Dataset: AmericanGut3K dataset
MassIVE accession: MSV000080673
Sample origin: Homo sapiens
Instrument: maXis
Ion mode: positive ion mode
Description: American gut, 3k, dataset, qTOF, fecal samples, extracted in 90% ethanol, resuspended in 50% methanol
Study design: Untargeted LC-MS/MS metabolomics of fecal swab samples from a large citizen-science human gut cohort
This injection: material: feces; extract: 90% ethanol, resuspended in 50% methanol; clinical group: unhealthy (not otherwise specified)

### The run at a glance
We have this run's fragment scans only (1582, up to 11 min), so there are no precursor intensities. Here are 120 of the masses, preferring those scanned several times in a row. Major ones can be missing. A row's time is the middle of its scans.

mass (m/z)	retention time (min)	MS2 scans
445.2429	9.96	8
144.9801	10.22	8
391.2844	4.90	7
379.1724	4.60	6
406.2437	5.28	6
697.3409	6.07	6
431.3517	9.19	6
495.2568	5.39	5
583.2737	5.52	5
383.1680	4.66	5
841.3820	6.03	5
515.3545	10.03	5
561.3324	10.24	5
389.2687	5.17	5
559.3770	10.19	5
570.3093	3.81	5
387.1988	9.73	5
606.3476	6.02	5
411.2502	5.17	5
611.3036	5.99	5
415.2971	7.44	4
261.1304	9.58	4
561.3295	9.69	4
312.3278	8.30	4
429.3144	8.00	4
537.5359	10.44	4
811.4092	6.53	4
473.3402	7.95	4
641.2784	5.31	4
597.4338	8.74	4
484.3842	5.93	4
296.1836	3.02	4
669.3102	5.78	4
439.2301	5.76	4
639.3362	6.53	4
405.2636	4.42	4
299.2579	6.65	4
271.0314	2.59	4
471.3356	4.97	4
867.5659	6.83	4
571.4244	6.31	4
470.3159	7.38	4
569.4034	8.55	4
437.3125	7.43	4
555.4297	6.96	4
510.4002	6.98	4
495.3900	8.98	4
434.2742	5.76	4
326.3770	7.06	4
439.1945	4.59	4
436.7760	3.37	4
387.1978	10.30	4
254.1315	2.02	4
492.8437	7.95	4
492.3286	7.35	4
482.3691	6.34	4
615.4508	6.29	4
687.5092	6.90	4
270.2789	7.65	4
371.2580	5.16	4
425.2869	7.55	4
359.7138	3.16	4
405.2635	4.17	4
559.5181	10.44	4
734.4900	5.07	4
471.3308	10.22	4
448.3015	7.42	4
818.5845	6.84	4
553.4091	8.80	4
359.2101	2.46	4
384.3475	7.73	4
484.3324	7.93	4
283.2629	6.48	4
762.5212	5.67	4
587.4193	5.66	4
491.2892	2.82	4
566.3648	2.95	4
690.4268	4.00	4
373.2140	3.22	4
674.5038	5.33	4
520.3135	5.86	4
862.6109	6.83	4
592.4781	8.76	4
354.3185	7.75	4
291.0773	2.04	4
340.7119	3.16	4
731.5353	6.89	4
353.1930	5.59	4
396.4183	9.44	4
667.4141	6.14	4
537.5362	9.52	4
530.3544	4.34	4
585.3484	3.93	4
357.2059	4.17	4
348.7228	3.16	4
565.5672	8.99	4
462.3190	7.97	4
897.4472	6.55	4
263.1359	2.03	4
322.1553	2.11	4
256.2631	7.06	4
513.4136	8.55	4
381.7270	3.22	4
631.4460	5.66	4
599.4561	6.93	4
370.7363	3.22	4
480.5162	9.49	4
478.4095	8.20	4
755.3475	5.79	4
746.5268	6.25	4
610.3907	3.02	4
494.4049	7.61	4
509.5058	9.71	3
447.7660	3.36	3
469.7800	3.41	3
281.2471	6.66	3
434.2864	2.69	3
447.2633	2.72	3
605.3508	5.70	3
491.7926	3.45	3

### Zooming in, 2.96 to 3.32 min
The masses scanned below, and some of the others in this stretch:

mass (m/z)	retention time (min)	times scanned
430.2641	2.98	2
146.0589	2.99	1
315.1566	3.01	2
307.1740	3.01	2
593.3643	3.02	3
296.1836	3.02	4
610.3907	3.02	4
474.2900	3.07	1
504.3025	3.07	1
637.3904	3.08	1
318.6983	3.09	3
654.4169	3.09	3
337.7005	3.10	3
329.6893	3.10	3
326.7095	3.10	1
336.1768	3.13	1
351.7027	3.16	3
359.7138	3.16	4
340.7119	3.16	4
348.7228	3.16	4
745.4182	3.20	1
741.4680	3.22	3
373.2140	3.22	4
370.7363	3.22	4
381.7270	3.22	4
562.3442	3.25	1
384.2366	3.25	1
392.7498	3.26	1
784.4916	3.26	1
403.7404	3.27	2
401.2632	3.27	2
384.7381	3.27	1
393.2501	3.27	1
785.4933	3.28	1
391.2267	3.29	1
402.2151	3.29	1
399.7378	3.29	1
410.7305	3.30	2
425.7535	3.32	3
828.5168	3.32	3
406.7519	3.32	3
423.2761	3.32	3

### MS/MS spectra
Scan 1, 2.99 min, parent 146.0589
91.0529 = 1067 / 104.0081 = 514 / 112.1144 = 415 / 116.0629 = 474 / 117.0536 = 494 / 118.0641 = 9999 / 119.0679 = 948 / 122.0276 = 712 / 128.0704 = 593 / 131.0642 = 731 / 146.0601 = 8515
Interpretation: Losses from the precursor: CO to 118.0641. Fragments with one fitting formula: 118.0641 C8H8N+. Formula: undetermined. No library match.

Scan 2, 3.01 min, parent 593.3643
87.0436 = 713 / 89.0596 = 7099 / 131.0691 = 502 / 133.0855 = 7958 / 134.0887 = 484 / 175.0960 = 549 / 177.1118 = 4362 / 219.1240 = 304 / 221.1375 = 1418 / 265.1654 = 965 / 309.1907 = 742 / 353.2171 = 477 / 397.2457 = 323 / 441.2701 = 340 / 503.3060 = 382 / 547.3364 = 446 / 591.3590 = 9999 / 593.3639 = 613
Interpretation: Fragments with one fitting formula: 89.0596 C4H9O2+, 87.0436 C4H7O2+. Often a marker: 89.0596 (polyethylene glycol unit); isomers are possible. Formula: undetermined. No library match.

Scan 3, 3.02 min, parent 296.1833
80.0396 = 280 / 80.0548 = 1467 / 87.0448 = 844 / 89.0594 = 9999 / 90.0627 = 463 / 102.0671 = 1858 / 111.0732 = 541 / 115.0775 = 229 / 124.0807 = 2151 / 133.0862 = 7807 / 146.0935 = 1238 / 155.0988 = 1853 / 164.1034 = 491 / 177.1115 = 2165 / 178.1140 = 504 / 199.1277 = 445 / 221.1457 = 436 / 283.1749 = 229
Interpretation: Ion formula probably C16H26NO4+. This scan alone may not settle the call.
Assigned peaks:
87.0448: C4H7O2+

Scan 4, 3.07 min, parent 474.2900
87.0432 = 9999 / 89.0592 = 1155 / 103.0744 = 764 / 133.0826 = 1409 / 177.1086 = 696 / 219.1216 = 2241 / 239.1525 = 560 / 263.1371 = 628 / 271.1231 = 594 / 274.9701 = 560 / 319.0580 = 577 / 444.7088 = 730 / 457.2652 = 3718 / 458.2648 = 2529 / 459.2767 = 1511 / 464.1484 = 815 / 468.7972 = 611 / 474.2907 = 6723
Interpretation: Likely formula C20H40O11 ([M+NH4]+, ion C20H44NO11+). This scan alone may not settle the call.
Assigned peaks:
87.0432: C4H7O2+
89.0592: C4H9O2+
103.0744: C5H11O2+
219.1216: C10H19O5+
457.2652: C20H41O11+
474.2907: precursor
Chance of each structure for C20H40O11 [M+NH4]+:
0.16 CC(=O)OCCOCCOCCOCCOCCOCCOCCOCCOCCO (in silico)
0.84 none of these

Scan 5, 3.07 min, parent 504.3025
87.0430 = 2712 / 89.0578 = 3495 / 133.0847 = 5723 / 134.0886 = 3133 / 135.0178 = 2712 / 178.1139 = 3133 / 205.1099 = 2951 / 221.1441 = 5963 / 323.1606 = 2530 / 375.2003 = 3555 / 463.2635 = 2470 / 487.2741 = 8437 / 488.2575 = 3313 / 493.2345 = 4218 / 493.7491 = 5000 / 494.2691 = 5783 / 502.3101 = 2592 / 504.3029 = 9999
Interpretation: Ion formula probably C21H46NO12+. This scan alone may not settle the call.

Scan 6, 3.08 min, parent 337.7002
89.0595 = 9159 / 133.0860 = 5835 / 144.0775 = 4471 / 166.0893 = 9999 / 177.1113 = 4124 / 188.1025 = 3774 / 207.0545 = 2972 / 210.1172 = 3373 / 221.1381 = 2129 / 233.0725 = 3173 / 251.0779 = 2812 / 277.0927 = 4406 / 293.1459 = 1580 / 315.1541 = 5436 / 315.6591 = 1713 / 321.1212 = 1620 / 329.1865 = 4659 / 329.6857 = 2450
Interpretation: Fragments with one fitting formula: 133.0860 C6H13O3+, 89.0595 C4H9O2+. Often a marker: 133.0860 (polyethylene glycol unit), 89.0595 (polyethylene glycol unit); isomers are possible. Formula: undetermined. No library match.

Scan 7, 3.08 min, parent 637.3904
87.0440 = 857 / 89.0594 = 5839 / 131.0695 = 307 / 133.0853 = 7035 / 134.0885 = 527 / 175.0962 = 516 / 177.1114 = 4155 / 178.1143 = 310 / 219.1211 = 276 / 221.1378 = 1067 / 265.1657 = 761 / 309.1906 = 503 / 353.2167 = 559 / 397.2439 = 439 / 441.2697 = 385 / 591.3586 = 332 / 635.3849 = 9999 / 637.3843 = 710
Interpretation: Fragments with one fitting formula: 89.0594 C4H9O2+, 87.0440 C4H7O2+. Often a marker: 89.0594 (polyethylene glycol unit); isomers are possible. Formula: undetermined. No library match.

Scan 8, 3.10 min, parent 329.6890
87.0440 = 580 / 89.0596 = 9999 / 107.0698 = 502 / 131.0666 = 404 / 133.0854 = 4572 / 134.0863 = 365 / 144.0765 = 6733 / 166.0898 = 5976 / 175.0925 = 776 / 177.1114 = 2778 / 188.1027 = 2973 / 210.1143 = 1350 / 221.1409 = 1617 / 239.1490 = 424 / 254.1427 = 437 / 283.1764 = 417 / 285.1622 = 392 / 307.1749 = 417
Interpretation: Fragments with one fitting formula: 107.0698 C4H11O3+, 89.0596 C4H9O2+, 87.0440 C4H7O2+. Often a marker: 89.0596 (polyethylene glycol unit); isomers are possible. Formula: undetermined. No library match.

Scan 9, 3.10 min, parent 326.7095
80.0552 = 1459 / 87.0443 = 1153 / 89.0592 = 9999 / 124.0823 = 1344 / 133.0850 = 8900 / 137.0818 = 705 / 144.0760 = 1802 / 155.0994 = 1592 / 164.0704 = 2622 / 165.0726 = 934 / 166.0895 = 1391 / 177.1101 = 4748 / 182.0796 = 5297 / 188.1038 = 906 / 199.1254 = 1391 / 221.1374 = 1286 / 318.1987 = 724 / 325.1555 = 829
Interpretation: Fragments with one fitting formula: 89.0592 C4H9O2+, 87.0443 C4H7O2+. Often a marker: 89.0592 (polyethylene glycol unit); isomers are possible. Formula: undetermined. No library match.

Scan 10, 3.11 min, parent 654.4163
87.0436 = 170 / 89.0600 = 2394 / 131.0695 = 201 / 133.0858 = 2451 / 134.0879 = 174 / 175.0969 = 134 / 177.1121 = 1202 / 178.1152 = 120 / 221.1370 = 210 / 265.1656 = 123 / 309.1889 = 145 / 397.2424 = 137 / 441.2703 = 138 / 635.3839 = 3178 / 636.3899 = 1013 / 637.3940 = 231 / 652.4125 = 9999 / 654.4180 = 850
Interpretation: Tentatively HO-PEG14-OH, OCCOCCOCCOCCOCCOCCOCCOCCOCCOCCOCCOCCOCCOCCO (C28H58O15, [M+NH4]+). The selected precursor is its M+2 isotope peak.

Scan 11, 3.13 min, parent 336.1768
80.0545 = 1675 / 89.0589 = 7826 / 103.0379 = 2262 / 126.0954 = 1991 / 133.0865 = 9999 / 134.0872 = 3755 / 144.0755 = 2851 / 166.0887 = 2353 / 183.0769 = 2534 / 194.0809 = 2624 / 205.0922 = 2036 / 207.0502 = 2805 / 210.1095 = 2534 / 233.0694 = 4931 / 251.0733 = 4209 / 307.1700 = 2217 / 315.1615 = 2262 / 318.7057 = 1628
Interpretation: Fragments with one fitting formula: 144.0755 C5H10N3O2+, 133.0865 C6H13O3+, 103.0379 C4H7O3+, 89.0589 C4H9O2+. Often a marker: 133.0865 (polyethylene glycol unit), 89.0589 (polyethylene glycol unit); isomers are possible. Formula: undetermined. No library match.

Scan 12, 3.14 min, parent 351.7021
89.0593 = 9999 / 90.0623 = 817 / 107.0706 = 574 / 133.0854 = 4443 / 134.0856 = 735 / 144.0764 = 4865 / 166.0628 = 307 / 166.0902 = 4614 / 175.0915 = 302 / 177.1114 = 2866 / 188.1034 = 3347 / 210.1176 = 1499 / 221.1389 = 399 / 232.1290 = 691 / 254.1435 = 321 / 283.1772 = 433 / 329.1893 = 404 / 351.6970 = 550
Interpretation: Fragments with one fitting formula: 107.0706 C4H11O3+, 89.0593 C4H9O2+. Often a marker: 89.0593 (polyethylene glycol unit); isomers are possible. Formula: undetermined. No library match.

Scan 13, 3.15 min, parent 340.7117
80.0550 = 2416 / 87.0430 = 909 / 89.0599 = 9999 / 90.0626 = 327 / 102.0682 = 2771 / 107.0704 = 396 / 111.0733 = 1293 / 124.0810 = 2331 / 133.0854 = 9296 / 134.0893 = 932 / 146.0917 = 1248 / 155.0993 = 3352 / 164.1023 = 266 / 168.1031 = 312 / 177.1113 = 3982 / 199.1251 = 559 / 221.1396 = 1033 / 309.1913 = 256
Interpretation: Fragments with one fitting formula: 89.0599 C4H9O2+, 87.0430 C4H7O2+. Often a marker: 89.0599 (polyethylene glycol unit); isomers are possible. Formula: undetermined. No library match.

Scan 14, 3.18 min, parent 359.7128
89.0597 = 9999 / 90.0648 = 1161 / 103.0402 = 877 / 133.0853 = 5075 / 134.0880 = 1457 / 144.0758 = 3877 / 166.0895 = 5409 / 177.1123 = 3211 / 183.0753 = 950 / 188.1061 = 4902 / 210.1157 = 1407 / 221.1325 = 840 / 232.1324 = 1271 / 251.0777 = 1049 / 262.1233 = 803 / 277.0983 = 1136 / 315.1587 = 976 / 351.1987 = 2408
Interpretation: Fragments with one fitting formula: 144.0758 C5H10N3O2+, 89.0597 C4H9O2+. Often a marker: 89.0597 (polyethylene glycol unit); isomers are possible. Formula: undetermined. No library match.

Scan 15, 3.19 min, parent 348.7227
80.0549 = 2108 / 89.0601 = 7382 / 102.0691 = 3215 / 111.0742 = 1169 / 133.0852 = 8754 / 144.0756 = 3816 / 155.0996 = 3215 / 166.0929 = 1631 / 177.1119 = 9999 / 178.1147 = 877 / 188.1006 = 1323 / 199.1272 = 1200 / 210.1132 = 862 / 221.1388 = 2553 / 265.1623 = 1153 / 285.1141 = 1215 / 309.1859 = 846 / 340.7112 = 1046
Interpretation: Fragments with one fitting formula: 144.0756 C5H10N3O2+, 89.0601 C4H9O2+. Often a marker: 89.0601 (polyethylene glycol unit); isomers are possible. Formula: undetermined. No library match.

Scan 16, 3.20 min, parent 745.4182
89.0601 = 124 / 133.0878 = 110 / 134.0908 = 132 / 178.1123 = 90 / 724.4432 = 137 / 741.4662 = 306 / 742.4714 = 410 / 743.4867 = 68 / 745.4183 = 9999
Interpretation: Ion formula probably C32H66NaO17+. This scan alone may not settle the call.

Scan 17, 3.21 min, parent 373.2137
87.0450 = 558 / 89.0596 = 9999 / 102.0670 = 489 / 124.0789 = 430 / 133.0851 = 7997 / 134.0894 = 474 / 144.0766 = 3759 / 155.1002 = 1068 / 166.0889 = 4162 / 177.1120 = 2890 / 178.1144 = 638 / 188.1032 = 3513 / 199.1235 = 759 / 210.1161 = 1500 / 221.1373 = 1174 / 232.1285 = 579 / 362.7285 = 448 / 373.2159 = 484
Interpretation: Reads as magnesium adduct ion (MgC11H33N4O8+).

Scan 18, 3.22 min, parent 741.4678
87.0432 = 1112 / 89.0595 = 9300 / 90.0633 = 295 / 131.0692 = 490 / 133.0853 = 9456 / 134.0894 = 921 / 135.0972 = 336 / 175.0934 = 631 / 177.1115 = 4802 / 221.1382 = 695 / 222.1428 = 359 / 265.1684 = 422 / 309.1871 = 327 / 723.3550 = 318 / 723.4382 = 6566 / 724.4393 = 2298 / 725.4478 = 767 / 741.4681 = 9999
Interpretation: Fragments with one fitting formula: 89.0595 C4H9O2+, 87.0432 C4H7O2+. Often a marker: 89.0595 (polyethylene glycol unit); isomers are possible. Formula: undetermined. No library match.

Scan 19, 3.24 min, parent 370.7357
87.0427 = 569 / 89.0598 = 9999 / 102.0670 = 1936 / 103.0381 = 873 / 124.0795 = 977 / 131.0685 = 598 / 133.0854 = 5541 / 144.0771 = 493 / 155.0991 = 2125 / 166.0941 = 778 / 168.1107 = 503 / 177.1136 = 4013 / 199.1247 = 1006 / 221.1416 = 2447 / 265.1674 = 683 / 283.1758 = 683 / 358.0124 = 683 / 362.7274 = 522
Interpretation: Fragments with one fitting formula: 103.0381 C4H7O3+, 89.0598 C4H9O2+. Often a marker: 89.0598 (polyethylene glycol unit); isomers are possible. Formula: undetermined. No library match.

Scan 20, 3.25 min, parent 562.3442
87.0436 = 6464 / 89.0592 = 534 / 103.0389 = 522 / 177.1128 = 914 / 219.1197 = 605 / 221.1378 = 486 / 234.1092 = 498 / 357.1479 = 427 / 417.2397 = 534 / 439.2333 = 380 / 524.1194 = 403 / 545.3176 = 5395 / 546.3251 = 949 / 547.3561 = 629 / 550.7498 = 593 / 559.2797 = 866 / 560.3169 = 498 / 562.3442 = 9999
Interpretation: Likely formula C24H48O13 ([M+NH4]+, ion C24H52NO13+). This scan alone may not settle the call.
Assigned peaks:
87.0436: C4H7O2+
89.0592: C4H9O2+
103.0389: C4H7O3+
221.1378: C10H21O5+
545.3176: C24H49O13+
562.3442: precursor
Chance of each structure for C24H48O13 [M+NH4]+:
0.19 CC(=O)OCCOCCOCCOCCOCCOCCOCCOCCOCCOCCOCCO (in silico)
0.81 none of these

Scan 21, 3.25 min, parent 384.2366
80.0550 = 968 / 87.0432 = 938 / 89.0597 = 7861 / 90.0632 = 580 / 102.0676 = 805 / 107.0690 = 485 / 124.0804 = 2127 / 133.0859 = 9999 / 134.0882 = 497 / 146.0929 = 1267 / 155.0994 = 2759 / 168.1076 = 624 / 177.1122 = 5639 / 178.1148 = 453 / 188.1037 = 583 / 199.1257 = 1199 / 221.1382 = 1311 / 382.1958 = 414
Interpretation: Ion formula probably C20H34NO6+. This scan alone may not settle the call.
Assigned peaks:
87.0432: C4H7O2+
89.0597: C4H9O2+
107.0690: C4H11O3+
133.0859: C6H13O3+
221.1382: C10H21O5+

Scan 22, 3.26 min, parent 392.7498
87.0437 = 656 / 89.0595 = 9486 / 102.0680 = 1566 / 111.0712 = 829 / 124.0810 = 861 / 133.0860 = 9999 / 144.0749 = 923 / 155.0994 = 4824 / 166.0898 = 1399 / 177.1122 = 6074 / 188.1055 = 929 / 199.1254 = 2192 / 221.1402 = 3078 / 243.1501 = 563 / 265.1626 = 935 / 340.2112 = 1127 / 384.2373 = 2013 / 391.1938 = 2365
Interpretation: Fragments with one fitting formula: 133.0860 C6H13O3+, 89.0595 C4H9O2+, 87.0437 C4H7O2+. Often a marker: 133.0860 (polyethylene glycol unit), 89.0595 (polyethylene glycol unit); isomers are possible. Formula: undetermined. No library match.

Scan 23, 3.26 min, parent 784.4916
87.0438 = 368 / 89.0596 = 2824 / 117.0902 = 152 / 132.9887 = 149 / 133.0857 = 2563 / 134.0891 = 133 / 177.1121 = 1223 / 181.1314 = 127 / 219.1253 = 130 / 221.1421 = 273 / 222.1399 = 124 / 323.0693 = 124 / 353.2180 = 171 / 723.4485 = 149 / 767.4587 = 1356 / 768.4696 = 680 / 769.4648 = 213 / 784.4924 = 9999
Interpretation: Likely HO-PEG17-OH, OCCOCCOCCOCCOCCOCCOCCOCCOCCOCCOCCOCCOCCOCCOCCOCCOCCO (C34H70O18, [M+NH4]+).
Assigned peaks:
87.0438: C4H7O2+
89.0596: C4H9O2+
117.0902: C6H13O2+
133.0857: C6H13O3+
353.2180: C16H33O8+
767.4587: C34H71O18+
784.4924: precursor
Chance of each structure for C34H70O18 [M+NH4]+:
0.79 HO-PEG17-OH, OCCOCCOCCOCCOCCOCCOCCOCCOCCOCCOCCOCCOCCOCCOCCOCCOCCO
0.21 none of these

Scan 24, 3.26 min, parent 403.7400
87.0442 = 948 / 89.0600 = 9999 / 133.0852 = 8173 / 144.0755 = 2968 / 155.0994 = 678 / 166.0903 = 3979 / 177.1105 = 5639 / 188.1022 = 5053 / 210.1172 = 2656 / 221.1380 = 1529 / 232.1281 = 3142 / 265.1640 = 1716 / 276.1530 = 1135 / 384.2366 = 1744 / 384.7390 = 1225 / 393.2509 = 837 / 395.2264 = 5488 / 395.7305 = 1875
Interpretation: Fragments with one fitting formula: 144.0755 C5H10N3O2+, 89.0600 C4H9O2+, 87.0442 C4H7O2+. Often a marker: 89.0600 (polyethylene glycol unit); isomers are possible. Formula: undetermined. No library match.

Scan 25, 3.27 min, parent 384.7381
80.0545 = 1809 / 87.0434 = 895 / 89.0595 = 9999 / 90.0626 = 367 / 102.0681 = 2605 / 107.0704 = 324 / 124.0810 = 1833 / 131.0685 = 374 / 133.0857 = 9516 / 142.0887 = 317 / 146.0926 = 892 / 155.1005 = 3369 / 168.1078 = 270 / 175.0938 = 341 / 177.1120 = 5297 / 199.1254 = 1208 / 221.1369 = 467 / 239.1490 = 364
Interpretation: Fragments with one fitting formula: 89.0595 C4H9O2+, 87.0434 C4H7O2+. Often a marker: 89.0595 (polyethylene glycol unit); isomers are possible. Formula: undetermined. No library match.

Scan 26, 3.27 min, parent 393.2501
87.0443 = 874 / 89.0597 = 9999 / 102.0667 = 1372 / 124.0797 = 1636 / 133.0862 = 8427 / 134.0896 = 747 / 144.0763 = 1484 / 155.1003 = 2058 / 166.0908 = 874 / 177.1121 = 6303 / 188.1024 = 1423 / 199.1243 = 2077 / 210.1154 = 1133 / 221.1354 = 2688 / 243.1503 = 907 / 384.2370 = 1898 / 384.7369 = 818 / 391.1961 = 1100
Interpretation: Fragments with one fitting formula: 133.0862 C6H13O3+, 89.0597 C4H9O2+, 87.0443 C4H7O2+. Often a marker: 133.0862 (polyethylene glycol unit), 89.0597 (polyethylene glycol unit); isomers are possible. Formula: undetermined. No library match.

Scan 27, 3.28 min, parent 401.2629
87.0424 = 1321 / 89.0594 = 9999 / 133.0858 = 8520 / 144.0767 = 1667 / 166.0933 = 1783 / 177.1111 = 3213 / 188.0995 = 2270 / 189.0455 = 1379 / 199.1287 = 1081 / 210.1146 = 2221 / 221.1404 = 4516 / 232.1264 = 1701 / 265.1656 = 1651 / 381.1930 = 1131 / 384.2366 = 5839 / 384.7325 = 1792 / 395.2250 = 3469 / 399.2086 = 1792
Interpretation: Ion formula probably C20H37N2O6+. This scan alone may not settle the call.
Assigned peaks:
89.0594: C4H9O2+
133.0858: C6H13O3+
210.1146: C14H14N2+•
221.1404: C13H19NO2+•
265.1656: C12H25O6+
384.2366: C20H34NO6+

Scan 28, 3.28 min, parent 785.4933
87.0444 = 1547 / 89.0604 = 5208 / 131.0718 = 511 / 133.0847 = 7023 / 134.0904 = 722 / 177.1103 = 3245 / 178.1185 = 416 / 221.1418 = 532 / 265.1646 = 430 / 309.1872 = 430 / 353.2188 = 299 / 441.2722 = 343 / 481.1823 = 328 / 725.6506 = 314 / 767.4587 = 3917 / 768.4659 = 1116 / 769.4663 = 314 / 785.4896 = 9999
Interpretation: Best structure, with high confidence: HO-PEG17-OH, OCCOCCOCCOCCOCCOCCOCCOCCOCCOCCOCCOCCOCCOCCOCCOCCOCCO (C34H70O18, [M+NH4]+). The selected precursor is its M+1 isotope peak.

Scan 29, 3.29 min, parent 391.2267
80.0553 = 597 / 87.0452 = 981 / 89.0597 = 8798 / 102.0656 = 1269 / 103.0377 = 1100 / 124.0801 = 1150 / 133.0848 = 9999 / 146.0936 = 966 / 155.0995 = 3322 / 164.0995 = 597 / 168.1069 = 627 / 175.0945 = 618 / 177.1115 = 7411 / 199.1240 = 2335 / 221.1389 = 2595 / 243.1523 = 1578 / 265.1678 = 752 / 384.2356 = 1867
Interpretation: Reads as magnesium adduct ion (MgC14H36N2O7Na+).

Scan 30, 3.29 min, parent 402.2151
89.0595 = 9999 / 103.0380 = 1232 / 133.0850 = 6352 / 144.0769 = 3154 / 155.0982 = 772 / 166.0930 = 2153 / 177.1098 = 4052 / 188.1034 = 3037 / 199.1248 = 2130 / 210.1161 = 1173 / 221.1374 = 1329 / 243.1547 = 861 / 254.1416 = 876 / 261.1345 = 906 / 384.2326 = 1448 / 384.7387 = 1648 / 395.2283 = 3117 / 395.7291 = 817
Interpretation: Fragments with one fitting formula: 103.0380 C4H7O3+, 89.0595 C4H9O2+. Often a marker: 89.0595 (polyethylene glycol unit); isomers are possible. Formula: undetermined. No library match.

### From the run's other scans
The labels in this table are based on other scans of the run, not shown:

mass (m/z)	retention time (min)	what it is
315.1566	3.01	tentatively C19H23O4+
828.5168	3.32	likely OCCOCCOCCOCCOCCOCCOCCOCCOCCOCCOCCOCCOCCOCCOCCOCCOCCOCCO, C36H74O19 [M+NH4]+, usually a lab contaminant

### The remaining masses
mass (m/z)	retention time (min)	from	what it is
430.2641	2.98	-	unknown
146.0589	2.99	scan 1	unknown
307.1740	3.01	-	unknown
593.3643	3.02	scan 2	unknown
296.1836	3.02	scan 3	tentatively C16H26NO4+
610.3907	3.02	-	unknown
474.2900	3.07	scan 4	probably C20H40O11 [M+NH4]+
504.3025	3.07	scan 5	tentatively C21H46NO12+
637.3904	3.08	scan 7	unknown
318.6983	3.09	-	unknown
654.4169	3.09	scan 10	perhaps an isotope peak of C28H62NO15+
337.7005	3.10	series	likely an ethoxylated polymer, one of a series 44.026 Da apart in neutral mass
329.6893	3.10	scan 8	unknown
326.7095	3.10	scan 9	unknown
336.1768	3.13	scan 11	unknown
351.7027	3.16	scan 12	unknown
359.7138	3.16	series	likely an ethoxylated polymer, one of a series 44.026 Da apart in neutral mass
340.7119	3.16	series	likely an ethoxylated polymer, one of a series 44.026 Da apart in neutral mass
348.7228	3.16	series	likely an ethoxylated polymer, one of a series 44.026 Da apart in neutral mass
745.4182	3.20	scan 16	tentatively C32H66NaO17+
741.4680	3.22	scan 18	unknown
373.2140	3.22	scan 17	probably a magnesium adduct ion
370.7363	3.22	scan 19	unknown
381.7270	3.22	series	likely an ethoxylated polymer, one of a series 44.026 Da apart in neutral mass
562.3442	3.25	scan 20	probably C24H48O13 [M+NH4]+
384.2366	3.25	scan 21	tentatively C20H34NO6+
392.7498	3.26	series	likely an ethoxylated polymer, one of a series 44.026 Da apart in neutral mass
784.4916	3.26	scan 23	likely HO-PEG17-OH, C34H70O18 [M+NH4]+, usually a lab contaminant
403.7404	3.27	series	likely an ethoxylated polymer, one of a series 44.026 Da apart in neutral mass
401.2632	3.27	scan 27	tentatively C20H37N2O6+
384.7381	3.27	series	likely an ethoxylated polymer, one of a series 44.026 Da apart in neutral mass
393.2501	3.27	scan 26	unknown
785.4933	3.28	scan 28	perhaps an isotope peak of C34H74NO18+
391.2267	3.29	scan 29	probably a magnesium adduct ion
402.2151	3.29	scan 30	unknown
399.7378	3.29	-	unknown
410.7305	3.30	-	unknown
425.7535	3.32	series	likely an ethoxylated polymer, one of a series 44.026 Da apart in neutral mass
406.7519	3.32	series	likely an ethoxylated polymer, one of a series 44.026 Da apart in neutral mass
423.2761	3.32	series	likely an ethoxylated polymer, one of a series 44.026 Da apart in neutral mass